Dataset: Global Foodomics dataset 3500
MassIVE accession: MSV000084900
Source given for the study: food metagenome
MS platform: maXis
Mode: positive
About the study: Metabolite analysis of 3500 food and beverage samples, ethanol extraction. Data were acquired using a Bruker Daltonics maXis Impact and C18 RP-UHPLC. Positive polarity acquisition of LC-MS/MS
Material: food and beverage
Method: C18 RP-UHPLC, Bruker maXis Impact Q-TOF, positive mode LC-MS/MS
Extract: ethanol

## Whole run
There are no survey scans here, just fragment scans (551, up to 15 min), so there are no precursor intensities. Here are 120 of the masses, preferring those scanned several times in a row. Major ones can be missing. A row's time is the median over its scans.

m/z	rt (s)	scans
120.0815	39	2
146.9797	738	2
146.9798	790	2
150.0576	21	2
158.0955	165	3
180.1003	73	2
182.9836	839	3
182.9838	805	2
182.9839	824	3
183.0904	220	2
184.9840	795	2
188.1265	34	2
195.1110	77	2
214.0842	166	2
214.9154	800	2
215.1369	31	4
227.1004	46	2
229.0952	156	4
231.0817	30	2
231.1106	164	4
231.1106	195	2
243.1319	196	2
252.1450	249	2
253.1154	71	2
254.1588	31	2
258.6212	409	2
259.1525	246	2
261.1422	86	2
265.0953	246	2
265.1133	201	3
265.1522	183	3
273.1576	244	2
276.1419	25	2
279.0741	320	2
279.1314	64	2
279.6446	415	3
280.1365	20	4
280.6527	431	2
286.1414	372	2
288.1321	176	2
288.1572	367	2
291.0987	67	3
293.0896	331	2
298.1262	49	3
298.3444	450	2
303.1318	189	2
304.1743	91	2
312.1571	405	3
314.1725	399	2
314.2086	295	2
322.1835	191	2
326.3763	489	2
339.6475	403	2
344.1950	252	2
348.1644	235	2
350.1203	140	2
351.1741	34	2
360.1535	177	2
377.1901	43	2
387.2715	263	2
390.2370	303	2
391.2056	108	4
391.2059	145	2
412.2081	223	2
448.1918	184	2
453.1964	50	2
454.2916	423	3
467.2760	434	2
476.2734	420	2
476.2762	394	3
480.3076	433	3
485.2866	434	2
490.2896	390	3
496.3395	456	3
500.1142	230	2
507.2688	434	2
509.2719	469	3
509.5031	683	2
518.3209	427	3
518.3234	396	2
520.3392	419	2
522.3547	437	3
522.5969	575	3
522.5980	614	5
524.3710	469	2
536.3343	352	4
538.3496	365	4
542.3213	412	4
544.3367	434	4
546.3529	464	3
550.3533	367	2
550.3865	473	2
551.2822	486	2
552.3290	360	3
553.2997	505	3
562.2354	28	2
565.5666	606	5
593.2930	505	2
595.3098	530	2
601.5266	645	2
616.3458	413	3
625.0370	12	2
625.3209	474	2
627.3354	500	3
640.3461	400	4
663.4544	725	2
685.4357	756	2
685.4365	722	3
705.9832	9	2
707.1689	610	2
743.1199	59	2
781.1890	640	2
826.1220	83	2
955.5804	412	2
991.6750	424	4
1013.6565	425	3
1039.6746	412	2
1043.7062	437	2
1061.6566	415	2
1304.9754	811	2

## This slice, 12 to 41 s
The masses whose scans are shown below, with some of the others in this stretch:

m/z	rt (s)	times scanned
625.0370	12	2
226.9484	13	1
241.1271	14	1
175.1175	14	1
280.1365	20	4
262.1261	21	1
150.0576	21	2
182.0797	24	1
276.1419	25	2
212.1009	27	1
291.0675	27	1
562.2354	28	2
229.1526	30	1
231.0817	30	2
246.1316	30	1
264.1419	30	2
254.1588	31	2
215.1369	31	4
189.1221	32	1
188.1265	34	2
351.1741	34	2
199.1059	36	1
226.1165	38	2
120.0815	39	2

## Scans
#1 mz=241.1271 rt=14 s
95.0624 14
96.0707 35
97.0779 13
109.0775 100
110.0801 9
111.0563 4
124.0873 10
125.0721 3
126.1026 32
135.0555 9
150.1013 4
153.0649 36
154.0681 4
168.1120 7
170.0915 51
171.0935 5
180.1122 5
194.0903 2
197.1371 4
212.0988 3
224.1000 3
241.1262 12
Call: [M+H]+ of C10H16N4O3: Anserine, Cn1cncc1CC(NC(=O)CCN)C(=O)O. Likely class: Peptidomimetics.
Peaks:
109.0775 C6H9N2+
111.0563 C5H7N2O+
124.0873 C6H10N3+
126.1026 C6H12N3+
135.0555 C7H7N2O+
153.0649 C7H9N2O2+ (piece *C(Cc1cncn1C)C(=O)O)
168.1120 C8H14N3O+ (loss of C2H3NO2)
170.0915 C7H12N3O2+ (piece *NC(Cc1cncn1C)C(=O)O)
180.1122 C9H14N3O+ (loss of CH3NO2)
241.1262 C10H17N4O3+ precursor
Candidates for C10H16N4O3 [M+H]+, with the chance of each:
Anserine, Cn1cncc1CC(NC(=O)CCN)C(=O)O, p=0.97
other, p=0.03

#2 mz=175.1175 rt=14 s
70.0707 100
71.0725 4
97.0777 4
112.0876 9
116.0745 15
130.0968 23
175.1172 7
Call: Ion formula C6H15N4O2+; adduct and structure open. A better scan would help confirm this. Much of the strong signal is not assigned to this ion.

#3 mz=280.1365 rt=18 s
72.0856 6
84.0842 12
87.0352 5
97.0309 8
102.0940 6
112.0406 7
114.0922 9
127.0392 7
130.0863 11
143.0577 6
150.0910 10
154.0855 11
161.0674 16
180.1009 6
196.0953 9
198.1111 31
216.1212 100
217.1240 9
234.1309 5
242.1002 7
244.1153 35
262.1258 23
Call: Likely formula C11H21NO7 ([M+H]+, ion C11H22NO7+). Likely class: Carboxylic acids and derivatives.
Peaks:
112.0406 C5H6NO2+
114.0922 C6H12NO+
127.0392 C6H7O3+
130.0863 C6H12NO2+
150.0910 C9H12NO+
154.0855 C8H12NO2+
180.1009 C10H14NO2+
196.0953 C10H14NO3+
198.1111 C10H16NO3+
216.1212 C10H18NO4+ (loss of CH2O2 + H2O)
234.1309 C10H20NO5+ (loss of CH2O2)
244.1153 C11H18NO5+ (loss of 2 H2O)
262.1258 C11H20NO6+ (loss of H2O)
Candidates for C11H21NO7 [M+H]+, with the chance of each:
CC(C)C(NCC(=O)C(O)C(O)C(O)CO)C(=O)O, p=0.22
N-(1-Deoxy-1-fructosyl)valine, CC(C)C(NCC1(O)OC(CO)C(O)C1O)C(=O)O, p=0.20
N-(1-deoxy-fructopyranos-1-yl)-valine betaine, CC(C)C(NCC1(O)OCC(O)C(O)C1O)C(=O)O, p=0.19
CC(C)C(NC(C=O)C(O)C(O)C(O)CO)C(=O)O, p=0.08
other, p=0.31

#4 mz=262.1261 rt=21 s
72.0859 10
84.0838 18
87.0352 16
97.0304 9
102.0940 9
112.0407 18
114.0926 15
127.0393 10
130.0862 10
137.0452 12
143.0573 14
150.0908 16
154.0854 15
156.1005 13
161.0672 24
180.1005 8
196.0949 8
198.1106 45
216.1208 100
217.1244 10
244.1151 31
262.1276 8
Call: Appears at about the same time as scan 3, and together they fit one molecule, C11H21NO7, as [M+H]+ there and [M+H-H2O]+ here. That would make the ion C11H20NO6+.
Peaks:
112.0407 C5H6NO2+
114.0926 C6H12NO+
127.0393 C6H7O3+
130.0862 C6H12NO2+
137.0452 C4H9O5+
150.0908 C9H12NO+
154.0854 C8H12NO2+
156.1005 C8H14NO2+
180.1005 C10H14NO2+
196.0949 C10H14NO3+
198.1106 C10H16NO3+ (loss of CH2O2 + H2O)
216.1208 C10H18NO4+ (loss of CH2O2)
244.1151 C11H18NO5+ (loss of H2O)
262.1276 C11H20NO6+ precursor

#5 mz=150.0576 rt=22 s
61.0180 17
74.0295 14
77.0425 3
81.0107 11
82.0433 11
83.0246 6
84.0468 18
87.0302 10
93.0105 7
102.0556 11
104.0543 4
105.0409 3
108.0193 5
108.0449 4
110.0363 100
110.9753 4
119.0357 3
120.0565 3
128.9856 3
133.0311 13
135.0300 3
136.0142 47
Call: Tentative composition C5H12NO2S+. Much of the strong signal is not assigned to this ion.

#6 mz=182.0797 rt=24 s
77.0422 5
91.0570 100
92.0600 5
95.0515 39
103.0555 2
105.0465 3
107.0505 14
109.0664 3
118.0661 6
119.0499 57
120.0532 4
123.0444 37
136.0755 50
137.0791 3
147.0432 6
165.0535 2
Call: Tyrosine, C9H11NO3, [M+H]+, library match (level 2). SMILES NC(Cc1ccc(O)cc1)C(=O)O. Belongs to Carboxylic acids and derivatives.
Peaks:
103.0555 C8H7+ (loss of CH5NO3)
107.0505 C7H7O+ hydroxybenzyl
109.0664 C7H9O+ (piece *Cc1ccc(O)cc1)
118.0661 C8H8N+ (loss of CH2O2 + H2O)
119.0499 C8H7O+ (loss of CH5NO2)
123.0444 C7H7O2+ (loss of C2H5NO)
136.0755 C8H10NO+ tyrosine immonium
147.0432 C9H7O2+ (loss of H2O + NH3)
165.0535 C9H9O3+ (loss of NH3)

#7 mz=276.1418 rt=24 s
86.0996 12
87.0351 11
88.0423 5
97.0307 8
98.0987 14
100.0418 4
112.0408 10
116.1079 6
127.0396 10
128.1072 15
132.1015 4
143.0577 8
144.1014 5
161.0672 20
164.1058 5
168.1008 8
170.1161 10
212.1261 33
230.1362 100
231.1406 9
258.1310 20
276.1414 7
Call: Ion formula C12H22NO6+; adduct and structure open. Likely class: Carboxylic acids and derivatives.
Peaks:
112.0408 C5H6NO2+
116.1079 C6H14NO+
127.0396 C6H7O3+
128.1072 C7H14NO+
132.1015 C6H14NO2+
144.1014 C7H14NO2+
164.1058 C10H14NO+
168.1008 C9H14NO2+
170.1161 C9H16NO2+
212.1261 C11H18NO3+ (loss of CH2O2 + H2O)
230.1362 C11H20NO4+ (loss of CH2O2)
258.1310 C12H20NO5+ (loss of H2O)
276.1414 C12H22NO6+ precursor

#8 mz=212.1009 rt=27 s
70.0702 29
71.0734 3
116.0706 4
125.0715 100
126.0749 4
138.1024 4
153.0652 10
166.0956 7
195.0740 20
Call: Likely formula C9H13N3O3 ([M+H]+, ion C9H14N3O3+). Likely class: Carboxylic acids and derivatives.
Peaks:
125.0715 C6H9N2O+ (loss of C3H5NO2)
138.1024 C7H12N3+ (loss of C2H2O3)
153.0652 C7H9N2O2+ (loss of C2H5NO)
166.0956 C8H12N3O+ (loss of CH2O2)
195.0740 C9H11N2O3+ (loss of NH3)

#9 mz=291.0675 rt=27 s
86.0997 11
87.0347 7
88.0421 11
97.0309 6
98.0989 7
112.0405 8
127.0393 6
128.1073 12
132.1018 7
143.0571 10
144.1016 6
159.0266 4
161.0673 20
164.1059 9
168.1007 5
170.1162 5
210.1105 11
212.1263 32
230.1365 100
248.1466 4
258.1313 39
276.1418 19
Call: Ion formula C10H12N4NaO5+; adduct and structure open. Much of the strong signal is not assigned to this ion.

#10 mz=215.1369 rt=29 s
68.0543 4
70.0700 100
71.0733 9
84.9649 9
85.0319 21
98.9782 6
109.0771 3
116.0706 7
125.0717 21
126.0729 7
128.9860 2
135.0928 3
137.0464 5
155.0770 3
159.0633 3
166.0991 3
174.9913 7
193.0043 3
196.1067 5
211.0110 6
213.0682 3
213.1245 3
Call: Ion formula C10H19N2O3+; adduct and structure open. A better scan would help confirm this. Much of the strong signal is not assigned to this ion.

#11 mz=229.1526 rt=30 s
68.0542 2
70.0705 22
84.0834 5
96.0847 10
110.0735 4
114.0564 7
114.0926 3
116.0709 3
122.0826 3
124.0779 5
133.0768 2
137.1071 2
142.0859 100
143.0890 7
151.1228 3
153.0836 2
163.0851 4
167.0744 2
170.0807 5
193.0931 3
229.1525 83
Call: [M]+ of C11H21N2O3; best candidate, uncertain: Tmap, CC(C(=O)N1CCCC1C(=O)[O-])[N+](C)(C)C.
Peaks:
114.0564 C5H8NO2+
142.0859 C7H12NO2+ (loss of C4H9NO)
170.0807 C8H12NO3+ (loss of C3H9N)
229.1525 C11H21N2O3+ precursor
Candidates, with the chance of each:
Tmap, CC(C(=O)N1CCCC1C(=O)[O-])[N+](C)(C)C as [M]+, p=0.65
C[N+](C)(C)CCC(=O)N1CCCC1C(=O)O as [M]+ (in silico), p=0.03
other, p=0.32

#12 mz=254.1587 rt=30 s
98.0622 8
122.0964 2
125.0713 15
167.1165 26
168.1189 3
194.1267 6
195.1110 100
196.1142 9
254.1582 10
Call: Tentatively Verpacamide A, NC(N)=NCCCC1NC(=O)C2CCCN2C1=O or a related isomer (C11H19N5O2, [M+H]+). Likely class: Carboxylic acids and derivatives.
Peaks:
125.0713 C6H9N2O+
167.1165 C9H15N2O+ (loss of C2H5N3O)
194.1267 C10H16N3O+ (loss of CH4N2O)
254.1582 C11H20N5O2+ precursor

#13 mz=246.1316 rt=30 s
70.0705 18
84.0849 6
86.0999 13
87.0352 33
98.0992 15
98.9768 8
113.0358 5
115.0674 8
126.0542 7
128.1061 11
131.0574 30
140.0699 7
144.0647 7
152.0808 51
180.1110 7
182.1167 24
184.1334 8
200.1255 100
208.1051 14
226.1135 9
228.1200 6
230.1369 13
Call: Ion formula C11H20NO5+; adduct and structure open. This ion alone may not settle the call.
Peaks:
126.0542 C6H8NO2+
128.1061 C7H14NO+
140.0699 C7H10NO2+
144.0647 C6H10NO3+
182.1167 C10H16NO2+ (loss of CH2O2 + H2O)
184.1334 C10H18NO2+ (loss of CH2O3)
200.1255 C10H18NO3+ (loss of CH2O2)
228.1200 C11H18NO4+ (loss of H2O)

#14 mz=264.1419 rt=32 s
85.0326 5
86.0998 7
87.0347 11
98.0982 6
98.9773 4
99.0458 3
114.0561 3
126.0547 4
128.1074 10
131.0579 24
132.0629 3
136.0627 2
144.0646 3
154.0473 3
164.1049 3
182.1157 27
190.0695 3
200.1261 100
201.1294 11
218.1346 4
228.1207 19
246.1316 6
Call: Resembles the [M+H]+ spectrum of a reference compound (CC(C)(C)C(N)C(=O)OCC(=O)C(O)C(O)C(O)CO, m/z 294.1547); the precursor differs by -CH2O. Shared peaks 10, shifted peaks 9. That gives C11H21NO6 ([M+H]+). The link is tentative.
Peaks:
126.0547 C6H8NO2+
128.1074 C7H14NO+
164.1049 C10H14NO+
182.1157 C10H16NO2+
200.1261 C10H18NO3+ (loss of CH2O2 + H2O)
228.1207 C11H18NO4+ (loss of 2 H2O)
246.1316 C11H20NO5+ (loss of H2O)

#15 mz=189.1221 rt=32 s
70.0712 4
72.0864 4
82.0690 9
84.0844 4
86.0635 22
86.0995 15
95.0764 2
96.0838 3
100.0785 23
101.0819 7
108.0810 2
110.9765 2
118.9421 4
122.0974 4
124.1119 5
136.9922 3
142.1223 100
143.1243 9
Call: Tentative composition C8H17N2O3+. A better scan would help confirm this.

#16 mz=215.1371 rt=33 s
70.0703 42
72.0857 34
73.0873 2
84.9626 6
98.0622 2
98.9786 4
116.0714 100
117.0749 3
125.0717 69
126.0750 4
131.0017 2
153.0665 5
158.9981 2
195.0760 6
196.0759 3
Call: Likely formula C10H18N2O3 ([M+H]+, ion C10H19N2O3+). Likely class: Carboxylic acids and derivatives.
Peaks:
116.0714 C5H10NO2+ (loss of C5H9NO)
125.0717 C6H9N2O+ (loss of C4H10O2)
153.0665 C7H9N2O2+

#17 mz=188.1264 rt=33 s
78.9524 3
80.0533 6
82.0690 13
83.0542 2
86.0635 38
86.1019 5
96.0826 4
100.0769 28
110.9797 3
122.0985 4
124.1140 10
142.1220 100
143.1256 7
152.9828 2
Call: Likely 4-methyl-2-(2-oxopropylamino)pentanoic acid, CC(=O)CNC(CC(C)C)C(=O)O or a close isomer (C9H17NO3, [M+H]+). Likely class: Carboxylic acids and derivatives. A better scan would help confirm this.
Peaks:
100.0769 C5H10NO+ (loss of C4H8O2)
142.1220 C8H16NO+ (loss of CH2O2)

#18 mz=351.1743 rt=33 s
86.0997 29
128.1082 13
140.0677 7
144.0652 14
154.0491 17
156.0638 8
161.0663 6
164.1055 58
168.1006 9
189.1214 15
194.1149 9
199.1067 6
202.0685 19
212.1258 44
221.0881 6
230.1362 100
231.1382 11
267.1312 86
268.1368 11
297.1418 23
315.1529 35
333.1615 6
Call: Likely formula C14H26N2O8 ([M+H]+, ion C14H27N2O8+). Likely class: Carboxylic acids and derivatives.
Peaks:
128.1082 C7H14NO+
144.0652 C6H10NO3+
154.0491 C7H8NO3+
156.0638 C7H10NO3+
164.1055 C10H14NO+
168.1006 C9H14NO2+
189.1214 C8H17N2O3+
199.1067 C9H15N2O3+
202.0685 C8H12NO5+
212.1258 C11H18NO3+
230.1362 C11H20NO4+
297.1418 C14H21N2O5+ (loss of 3 H2O)
315.1529 C14H23N2O6+ (loss of 2 H2O)
333.1615 C14H25N2O7+ (loss of H2O)
Candidates for C14H26N2O8 [M+H]+, with the chance of each:
CC(C)CC(NCC(=O)C(O)C(O)C(O)CO)C(=O)NCC(=O)O (in silico), p=0.10
CCC(C)C(NCC(=O)C(O)C(O)C(O)CO)C(=O)NCC(=O)O (in silico), p=0.04
other, p=0.86

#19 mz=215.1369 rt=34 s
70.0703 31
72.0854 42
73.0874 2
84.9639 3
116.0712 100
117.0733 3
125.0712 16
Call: Likely formula C10H18N2O3 ([M+H]+, ion C10H19N2O3+). Likely class: Carboxylic acids and derivatives.
Peaks:
116.0712 C5H10NO2+ (loss of C5H9NO)
125.0712 C6H9N2O+ (loss of C4H10O2)

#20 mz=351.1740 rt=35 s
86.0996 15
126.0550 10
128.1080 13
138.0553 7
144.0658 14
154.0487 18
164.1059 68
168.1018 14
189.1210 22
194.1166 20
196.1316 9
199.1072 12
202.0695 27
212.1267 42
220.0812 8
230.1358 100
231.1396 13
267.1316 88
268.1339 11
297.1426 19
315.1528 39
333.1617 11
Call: Likely formula C14H26N2O8 ([M+H]+, ion C14H27N2O8+). Likely class: Carboxylic acids and derivatives.
Peaks:
126.0550 C6H8NO2+
128.1080 C7H14NO+
138.0553 C7H8NO2+
144.0658 C6H10NO3+
154.0487 C7H8NO3+
164.1059 C10H14NO+
168.1018 C9H14NO2+
189.1210 C8H17N2O3+
194.1166 C11H16NO2+
196.1316 C11H18NO2+
199.1072 C9H15N2O3+
202.0695 C8H12NO5+
212.1267 C11H18NO3+
220.0812 C8H14NO6+
230.1358 C11H20NO4+
267.1316 C13H19N2O4+
297.1426 C14H21N2O5+ (loss of 3 H2O)
315.1528 C14H23N2O6+ (loss of 2 H2O)
333.1617 C14H25N2O7+ (loss of H2O)
Candidates for C14H26N2O8 [M+H]+, with the chance of each:
CC(C)CC(NCC(=O)C(O)C(O)C(O)CO)C(=O)NCC(=O)O (in silico), p=0.10
CCC(C)C(NCC(=O)C(O)C(O)C(O)CO)C(=O)NCC(=O)O (in silico), p=0.04
other, p=0.86

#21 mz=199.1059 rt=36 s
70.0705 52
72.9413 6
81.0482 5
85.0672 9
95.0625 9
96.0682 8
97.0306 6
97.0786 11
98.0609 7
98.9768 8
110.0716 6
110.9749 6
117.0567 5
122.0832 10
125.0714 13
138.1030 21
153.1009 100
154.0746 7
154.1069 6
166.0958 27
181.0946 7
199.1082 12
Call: Ion formula C9H15N2O3+; adduct and structure open.
Peaks:
98.0609 C5H8NO+
125.0714 C6H9N2O+ (loss of C3H6O2)
153.1009 C8H13N2O+ (loss of CH2O2)
181.0946 C9H13N2O2+ (loss of H2O)
199.1082 C9H15N2O3+ precursor

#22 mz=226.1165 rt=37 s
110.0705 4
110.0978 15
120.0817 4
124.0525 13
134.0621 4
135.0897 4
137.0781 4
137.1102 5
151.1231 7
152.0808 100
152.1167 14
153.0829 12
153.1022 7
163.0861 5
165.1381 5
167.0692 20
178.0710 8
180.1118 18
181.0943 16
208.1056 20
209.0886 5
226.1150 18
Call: Tentative composition C10H16N3O3+.
Peaks:
110.0705 C5H8N3+
110.0978 C7H12N+
120.0817 C8H10N+
135.0897 C8H11N2+ (loss of C2H5NO3)
151.1231 C9H15N2+ (loss of CHNO3)
152.0808 C7H10N3O+ (loss of C3H6O2)
152.1167 C8H14N3+ (loss of C2H2O3)
153.1022 C8H13N2O+ (loss of C2H3NO2)
163.0861 C9H11N2O+ (loss of CH5NO2)
167.0692 C9H11O3+ (loss of CH5N3)
180.1118 C9H14N3O+ (loss of CH2O2)
208.1056 C10H14N3O2+ (loss of H2O)

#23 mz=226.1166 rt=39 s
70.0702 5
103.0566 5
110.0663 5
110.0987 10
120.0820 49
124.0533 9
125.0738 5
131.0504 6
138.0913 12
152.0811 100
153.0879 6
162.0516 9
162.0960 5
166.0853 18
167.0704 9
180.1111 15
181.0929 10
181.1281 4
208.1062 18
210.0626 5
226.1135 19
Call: Likely formula C10H15N3O3 ([M+H]+, ion C10H16N3O3+). Likely class: Diazines.
Peaks:
120.0820 C8H10N+
131.0504 C9H7O+
138.0913 C8H12NO+ (loss of C2H4N2O2)
152.0811 C7H10N3O+ (loss of C3H6O2)
166.0853 C9H12NO2+ (loss of CH4N2O)
167.0704 C9H11O3+ (loss of CH5N3)
180.1111 C9H14N3O+ (loss of CH2O2)
208.1062 C10H14N3O2+ (loss of H2O)

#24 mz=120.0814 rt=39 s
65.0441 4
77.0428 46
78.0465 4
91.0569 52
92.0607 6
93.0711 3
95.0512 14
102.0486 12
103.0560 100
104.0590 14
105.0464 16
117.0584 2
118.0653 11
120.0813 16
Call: Tentative composition C8H10N+. A better scan would help confirm this. Much of the strong signal is not assigned to this ion.

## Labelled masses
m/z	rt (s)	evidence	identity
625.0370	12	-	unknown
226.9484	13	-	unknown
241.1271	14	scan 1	Anserine, C10H16N4O3 [M+H]+
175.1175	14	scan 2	probably C6H15N4O2+ (the spectrum may be mixed)
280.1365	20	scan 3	probably C11H21NO7 [M+H]+
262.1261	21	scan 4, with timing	probably [M+H-H2O]+ of the molecule that gives 280.1365 (C11H21NO7)
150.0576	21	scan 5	tentatively C5H12NO2S+ (the spectrum may be mixed)
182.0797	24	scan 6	putatively Tyrosine, C9H11NO3 [M+H]+
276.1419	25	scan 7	C12H22NO6+
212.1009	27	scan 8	probably C9H13N3O3 [M+H]+
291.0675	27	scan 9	probably C10H12N4NaO5+ (the spectrum may be mixed)
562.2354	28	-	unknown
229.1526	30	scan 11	tentatively Tmap, C11H21N2O3 [M]+
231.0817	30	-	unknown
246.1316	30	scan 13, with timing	probably [M+H-H2O]+ of the molecule that gives 264.1419 (C11H21NO6)
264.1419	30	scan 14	probably C11H21NO6 [M+H]+
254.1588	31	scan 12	tentatively Verpacamide A or an isomer, C11H19N5O2 [M+H]+
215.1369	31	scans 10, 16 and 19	probably C10H18N2O3 [M+H]+
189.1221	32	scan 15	tentatively C8H17N2O3+
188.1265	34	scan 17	likely 4-methyl-2-(2-oxopropylamino)pentanoic acid or an isomer, C9H17NO3 [M+H]+
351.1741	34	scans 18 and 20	probably C14H26N2O8 [M+H]+
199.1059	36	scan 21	C9H15N2O3+
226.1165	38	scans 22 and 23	probably C10H15N3O3 [M+H]+
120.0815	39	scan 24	tentatively C8H10N+ (the spectrum may be mixed)

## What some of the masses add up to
- At 20 s, 2 masses probably come from one molecule, C11H21NO7: 280.1365 [M+H]+ and 262.1261 [M+H-H2O]+.
- At 30 s, 2 masses probably come from one molecule, C11H21NO6: 264.1419 [M+H]+ and 246.1316 [M+H-H2O]+.